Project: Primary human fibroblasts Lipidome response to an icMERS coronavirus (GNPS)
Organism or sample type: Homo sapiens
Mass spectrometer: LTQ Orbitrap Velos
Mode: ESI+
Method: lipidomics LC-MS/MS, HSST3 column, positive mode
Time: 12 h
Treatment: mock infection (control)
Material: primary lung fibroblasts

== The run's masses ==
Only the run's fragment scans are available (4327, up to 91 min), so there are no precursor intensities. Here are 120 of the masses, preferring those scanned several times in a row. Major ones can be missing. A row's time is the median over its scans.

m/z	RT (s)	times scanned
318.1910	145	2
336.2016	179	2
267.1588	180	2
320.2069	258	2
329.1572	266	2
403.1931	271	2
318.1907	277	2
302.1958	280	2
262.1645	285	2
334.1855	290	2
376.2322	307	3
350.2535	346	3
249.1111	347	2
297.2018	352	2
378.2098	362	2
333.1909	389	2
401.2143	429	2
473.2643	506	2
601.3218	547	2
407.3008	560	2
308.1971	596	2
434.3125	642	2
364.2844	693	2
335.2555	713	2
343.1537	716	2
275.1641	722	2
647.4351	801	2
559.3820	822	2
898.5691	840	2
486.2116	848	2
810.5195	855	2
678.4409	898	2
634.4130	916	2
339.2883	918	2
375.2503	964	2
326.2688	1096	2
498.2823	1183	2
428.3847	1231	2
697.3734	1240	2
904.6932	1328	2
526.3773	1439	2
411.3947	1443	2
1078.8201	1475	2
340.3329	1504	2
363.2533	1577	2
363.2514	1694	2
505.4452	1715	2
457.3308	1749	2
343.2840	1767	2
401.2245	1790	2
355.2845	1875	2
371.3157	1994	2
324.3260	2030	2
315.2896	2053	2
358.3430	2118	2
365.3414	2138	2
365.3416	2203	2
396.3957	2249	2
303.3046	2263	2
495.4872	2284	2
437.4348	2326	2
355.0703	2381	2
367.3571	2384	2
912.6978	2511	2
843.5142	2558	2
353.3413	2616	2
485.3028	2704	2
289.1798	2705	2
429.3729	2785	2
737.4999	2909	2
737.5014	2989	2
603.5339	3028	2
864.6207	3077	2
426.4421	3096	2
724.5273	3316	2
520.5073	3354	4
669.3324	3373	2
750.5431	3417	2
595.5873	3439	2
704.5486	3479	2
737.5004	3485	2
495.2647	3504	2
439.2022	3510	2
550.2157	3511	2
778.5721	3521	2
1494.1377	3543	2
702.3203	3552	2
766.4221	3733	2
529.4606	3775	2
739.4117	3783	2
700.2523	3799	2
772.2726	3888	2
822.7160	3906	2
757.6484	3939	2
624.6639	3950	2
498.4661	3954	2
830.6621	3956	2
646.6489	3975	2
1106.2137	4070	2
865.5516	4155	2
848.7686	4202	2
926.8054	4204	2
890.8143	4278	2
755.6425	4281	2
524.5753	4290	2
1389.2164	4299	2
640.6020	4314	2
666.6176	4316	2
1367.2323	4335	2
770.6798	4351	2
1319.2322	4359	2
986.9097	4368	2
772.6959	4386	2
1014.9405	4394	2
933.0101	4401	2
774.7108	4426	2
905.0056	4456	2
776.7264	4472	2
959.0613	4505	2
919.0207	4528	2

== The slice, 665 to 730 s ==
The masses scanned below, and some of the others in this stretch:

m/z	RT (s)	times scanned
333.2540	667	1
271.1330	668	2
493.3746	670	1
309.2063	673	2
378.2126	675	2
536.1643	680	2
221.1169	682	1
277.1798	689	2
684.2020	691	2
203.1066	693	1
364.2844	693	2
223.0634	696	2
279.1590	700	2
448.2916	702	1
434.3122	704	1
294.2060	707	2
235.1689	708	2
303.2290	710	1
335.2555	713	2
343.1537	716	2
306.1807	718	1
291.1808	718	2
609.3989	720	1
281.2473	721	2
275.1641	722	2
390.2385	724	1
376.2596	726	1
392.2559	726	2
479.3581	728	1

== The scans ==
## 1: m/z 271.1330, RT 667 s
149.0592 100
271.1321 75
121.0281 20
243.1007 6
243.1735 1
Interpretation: Peaks explained: 149.0592 C9H9O2+, 121.0281 C7H5O2+. Ion C17H19O3+, likely [M+H]+ of C17H18O3; structure open. (p = 0.99).
Structure candidates for C17H18O3 [M+H]+, most likely first: 0.59 bis(4-ethoxyphenyl)methanone, CCOc1ccc(C(=O)c2ccc(OCC)cc2)cc1; 0.03 bis(3-ethyl-4-hydroxyphenyl)methanone, CCc1cc(C(=O)c2ccc(O)c(CC)c2)ccc1O; 0.38 something else

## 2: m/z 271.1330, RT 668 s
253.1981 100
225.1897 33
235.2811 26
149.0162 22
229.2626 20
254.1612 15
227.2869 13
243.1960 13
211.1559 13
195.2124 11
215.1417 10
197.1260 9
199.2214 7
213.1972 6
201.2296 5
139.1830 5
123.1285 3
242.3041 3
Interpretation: Composition C17H19O3+; not identified further. A better scan would help confirm this. Some main peaks are unassigned, so the spectrum may be mixed.

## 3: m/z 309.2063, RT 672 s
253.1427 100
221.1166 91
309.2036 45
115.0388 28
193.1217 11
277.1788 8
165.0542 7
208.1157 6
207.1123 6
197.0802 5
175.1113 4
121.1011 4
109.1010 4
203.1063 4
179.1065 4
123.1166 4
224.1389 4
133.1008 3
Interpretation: Assigned ions: 253.1427 C14H21O4+, 221.1166 C13H17O3+, 193.1217 C12H17O2+, 115.0388 C5H7O3+. Composition C18H29O4+; not identified further. (p = 0.99)

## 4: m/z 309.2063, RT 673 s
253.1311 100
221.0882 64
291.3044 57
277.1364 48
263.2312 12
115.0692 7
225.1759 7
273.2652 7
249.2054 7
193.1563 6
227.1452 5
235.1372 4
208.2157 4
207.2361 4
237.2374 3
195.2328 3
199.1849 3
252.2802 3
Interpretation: Composition C18H29O4+; not identified further. A better scan would help confirm this. Some main peaks are unassigned, so the spectrum may be mixed.

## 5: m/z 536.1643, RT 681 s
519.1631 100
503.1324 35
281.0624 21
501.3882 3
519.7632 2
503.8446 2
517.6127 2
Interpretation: Reads as siloxane background ion. A better scan would help confirm this. (p = 0.93)

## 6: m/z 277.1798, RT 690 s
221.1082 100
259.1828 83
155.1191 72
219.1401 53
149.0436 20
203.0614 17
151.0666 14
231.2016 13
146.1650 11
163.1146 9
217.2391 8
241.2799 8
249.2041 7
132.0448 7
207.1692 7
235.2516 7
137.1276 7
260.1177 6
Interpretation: Composition C17H25O3+; not identified further. A better scan would help confirm this. Some main peaks are unassigned, so the spectrum may be mixed.

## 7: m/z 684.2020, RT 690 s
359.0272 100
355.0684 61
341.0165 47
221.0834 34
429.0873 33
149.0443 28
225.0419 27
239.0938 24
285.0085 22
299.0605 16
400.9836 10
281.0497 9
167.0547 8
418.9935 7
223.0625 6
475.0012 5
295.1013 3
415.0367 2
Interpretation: Reads as siloxane background ion. (p = 0.95)

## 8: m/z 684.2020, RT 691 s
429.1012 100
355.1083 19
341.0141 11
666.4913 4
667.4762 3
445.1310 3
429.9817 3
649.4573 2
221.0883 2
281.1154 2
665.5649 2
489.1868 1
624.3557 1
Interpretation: Reads as siloxane background ion. A better scan would help confirm this. (p = 0.93)

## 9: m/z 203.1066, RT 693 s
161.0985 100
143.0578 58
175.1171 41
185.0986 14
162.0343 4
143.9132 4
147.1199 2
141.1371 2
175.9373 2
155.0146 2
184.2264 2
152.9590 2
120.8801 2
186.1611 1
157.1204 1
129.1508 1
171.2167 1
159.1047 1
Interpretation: Ion formula probably C13H15O2+. Some main peaks are unassigned, so the spectrum may be mixed.

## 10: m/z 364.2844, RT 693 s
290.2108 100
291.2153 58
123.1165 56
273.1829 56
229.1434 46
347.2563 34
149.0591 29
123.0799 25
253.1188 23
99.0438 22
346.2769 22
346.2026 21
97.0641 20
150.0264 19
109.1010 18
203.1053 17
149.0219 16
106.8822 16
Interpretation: Peaks explained: 347.2563 C22H35O3+, 290.2108 C18H28NO2+, 123.1165 C9H15+. Composition C22H38NO3+; not identified further. (p = 0.98)

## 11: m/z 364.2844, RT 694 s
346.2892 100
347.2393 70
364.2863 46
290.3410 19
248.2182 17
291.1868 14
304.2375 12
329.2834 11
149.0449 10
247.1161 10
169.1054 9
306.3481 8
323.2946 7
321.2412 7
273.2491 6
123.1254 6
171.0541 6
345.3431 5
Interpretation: Composition C22H38NO3+; not identified further. A better scan would help confirm this. Some main peaks are unassigned, so the spectrum may be mixed.

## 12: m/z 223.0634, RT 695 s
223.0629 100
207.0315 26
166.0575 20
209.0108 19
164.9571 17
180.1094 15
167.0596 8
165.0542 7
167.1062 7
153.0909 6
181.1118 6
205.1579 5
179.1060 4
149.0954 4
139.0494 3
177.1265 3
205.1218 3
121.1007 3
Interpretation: Unknown.

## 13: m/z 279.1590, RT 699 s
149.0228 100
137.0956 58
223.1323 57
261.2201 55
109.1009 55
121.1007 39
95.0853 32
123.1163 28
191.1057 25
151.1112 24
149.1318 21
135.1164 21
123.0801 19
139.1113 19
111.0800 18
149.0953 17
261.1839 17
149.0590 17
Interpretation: Peaks explained: 223.1323 C13H19O3+, 149.0228 C8H5O3+, 137.0956 C9H13O+. Ion C16H23O4+, likely [M+H]+ of C16H22O4; structure open. (p = 0.97). Class: Benzene and substituted derivatives.
Structure candidates for C16H22O4 [M+H]+, most likely first: 0.19 Dibutyl phthalate, CCCCOC(=O)c1ccccc1C(=O)OCCCC; 0.12 Diisobutyl phthalate, CC(C)COC(=O)c1ccccc1C(=O)OCC(C)C; 0.69 something else

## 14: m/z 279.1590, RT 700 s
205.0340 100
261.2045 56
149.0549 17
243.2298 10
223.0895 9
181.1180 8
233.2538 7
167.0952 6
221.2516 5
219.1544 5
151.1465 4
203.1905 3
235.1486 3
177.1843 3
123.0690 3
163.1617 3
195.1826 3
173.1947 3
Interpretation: Composition C16H23O4+; not identified further. A better scan would help confirm this. Some main peaks are unassigned, so the spectrum may be mixed.

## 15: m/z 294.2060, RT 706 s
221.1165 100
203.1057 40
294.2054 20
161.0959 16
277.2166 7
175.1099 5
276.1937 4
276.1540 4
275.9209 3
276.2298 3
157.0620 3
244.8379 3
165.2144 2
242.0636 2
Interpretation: Assigned product ions: 276.1937 C17H26NO2+, 221.1165 C13H17O3+, 161.0959 C11H13O+. Ion C17H28NO3+, likely [M+NH4]+ of C17H24O3; structure open. (p = 0.81) Class: Benzene and substituted derivatives.

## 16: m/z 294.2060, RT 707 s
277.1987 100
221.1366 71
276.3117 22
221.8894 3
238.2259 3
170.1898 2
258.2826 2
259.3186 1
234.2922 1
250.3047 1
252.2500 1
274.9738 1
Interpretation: Ion formula probably C17H28NO3+. A better scan would help confirm this. Some main peaks are unassigned, so the spectrum may be mixed.

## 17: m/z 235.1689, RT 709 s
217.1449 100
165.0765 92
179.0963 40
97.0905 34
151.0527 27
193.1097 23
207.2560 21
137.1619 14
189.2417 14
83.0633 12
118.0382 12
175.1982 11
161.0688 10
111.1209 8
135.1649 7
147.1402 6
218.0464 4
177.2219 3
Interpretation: Composition C15H23O2+; not identified further. A better scan would help confirm this. Some main peaks are unassigned, so the spectrum may be mixed.

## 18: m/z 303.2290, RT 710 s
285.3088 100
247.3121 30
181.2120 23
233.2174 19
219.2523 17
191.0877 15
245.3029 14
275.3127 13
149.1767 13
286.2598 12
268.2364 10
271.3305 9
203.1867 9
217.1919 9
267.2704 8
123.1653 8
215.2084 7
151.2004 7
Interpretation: Composition C18H32NaO2+; not identified further. Another ion of the same compound would help confirm this. Some main peaks are unassigned, so the spectrum may be mixed.

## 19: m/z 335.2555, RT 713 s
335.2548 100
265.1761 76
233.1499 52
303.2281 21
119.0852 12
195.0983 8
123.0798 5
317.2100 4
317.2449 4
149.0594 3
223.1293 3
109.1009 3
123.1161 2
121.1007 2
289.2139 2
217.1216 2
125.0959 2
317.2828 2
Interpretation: Losses from the precursor: CH4O to 303.2281. Fragments with one fitting formula: 119.0852 C9H11+. Tentative formulas, best first: C19H36NaO3+ 0.08.

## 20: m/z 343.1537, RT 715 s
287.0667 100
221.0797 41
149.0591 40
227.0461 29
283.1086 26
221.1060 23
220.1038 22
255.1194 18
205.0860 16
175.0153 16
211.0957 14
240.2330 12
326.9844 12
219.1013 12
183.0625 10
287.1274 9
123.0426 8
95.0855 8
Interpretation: Reads as calcium adduct ion (CaC14H27N2O5+). (p = 0.51)

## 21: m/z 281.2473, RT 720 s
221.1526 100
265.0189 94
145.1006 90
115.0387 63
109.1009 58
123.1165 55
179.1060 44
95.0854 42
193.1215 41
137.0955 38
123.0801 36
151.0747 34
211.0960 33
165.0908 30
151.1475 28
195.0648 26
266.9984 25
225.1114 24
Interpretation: Fragments: 145.1006 C11H13+, 137.0955 C9H13O+, 123.1165 C9H15+, 123.0801 C8H11O+, 109.1009 C8H13+, 95.0854 C7H11+. Ion formula probably C18H33O2+.

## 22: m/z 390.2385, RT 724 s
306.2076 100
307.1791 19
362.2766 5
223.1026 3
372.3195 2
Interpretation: Ion formula probably C21H32N3O4+. A better scan would help confirm this.

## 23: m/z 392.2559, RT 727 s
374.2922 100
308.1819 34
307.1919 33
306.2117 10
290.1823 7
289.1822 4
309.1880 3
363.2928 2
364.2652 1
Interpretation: Ion formula probably C21H34N3O4+. A better scan would help confirm this. Some main peaks are unassigned, so the spectrum may be mixed.

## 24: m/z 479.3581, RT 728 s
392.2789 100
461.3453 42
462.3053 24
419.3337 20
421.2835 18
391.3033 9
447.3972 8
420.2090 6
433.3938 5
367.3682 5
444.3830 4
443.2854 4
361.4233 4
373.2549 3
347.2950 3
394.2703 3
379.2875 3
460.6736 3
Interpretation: Losses from the precursor: H2O to 461.3453. Tentative formulas, best first: C26H47N4O4+ 0.29.

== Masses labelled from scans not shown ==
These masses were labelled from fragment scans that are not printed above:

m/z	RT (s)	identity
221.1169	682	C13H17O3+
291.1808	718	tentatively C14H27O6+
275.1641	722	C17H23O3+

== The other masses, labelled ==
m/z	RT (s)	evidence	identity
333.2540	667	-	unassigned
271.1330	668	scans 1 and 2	probably C17H18O3 [M+H]+
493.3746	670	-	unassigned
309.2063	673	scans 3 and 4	C18H29O4+
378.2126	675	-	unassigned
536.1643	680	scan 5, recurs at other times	probably a siloxane background ion (perhaps background, or a peak's tail)
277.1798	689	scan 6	probably C17H25O3+ (the spectrum may be mixed)
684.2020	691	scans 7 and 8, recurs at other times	probably a siloxane background ion (perhaps background, or a peak's tail)
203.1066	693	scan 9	tentatively C13H15O2+ (the spectrum may be mixed)
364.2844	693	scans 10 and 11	C22H38NO3+
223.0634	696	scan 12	unassigned
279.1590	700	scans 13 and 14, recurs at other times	probably C16H22O4 [M+H]+ (perhaps background, or a peak's tail)
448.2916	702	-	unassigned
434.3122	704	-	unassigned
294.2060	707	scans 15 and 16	probably C17H24O3 [M+NH4]+
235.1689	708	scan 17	probably C15H23O2+ (the spectrum may be mixed)
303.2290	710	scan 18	probably C18H32NaO2+ (the spectrum may be mixed)
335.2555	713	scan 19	unassigned
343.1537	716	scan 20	probably a calcium adduct ion
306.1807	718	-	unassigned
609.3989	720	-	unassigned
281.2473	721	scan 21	tentatively C18H33O2+
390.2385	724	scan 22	tentatively C21H32N3O4+
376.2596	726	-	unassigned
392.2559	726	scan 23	tentatively C21H34N3O4+ (the spectrum may be mixed)
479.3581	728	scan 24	unassigned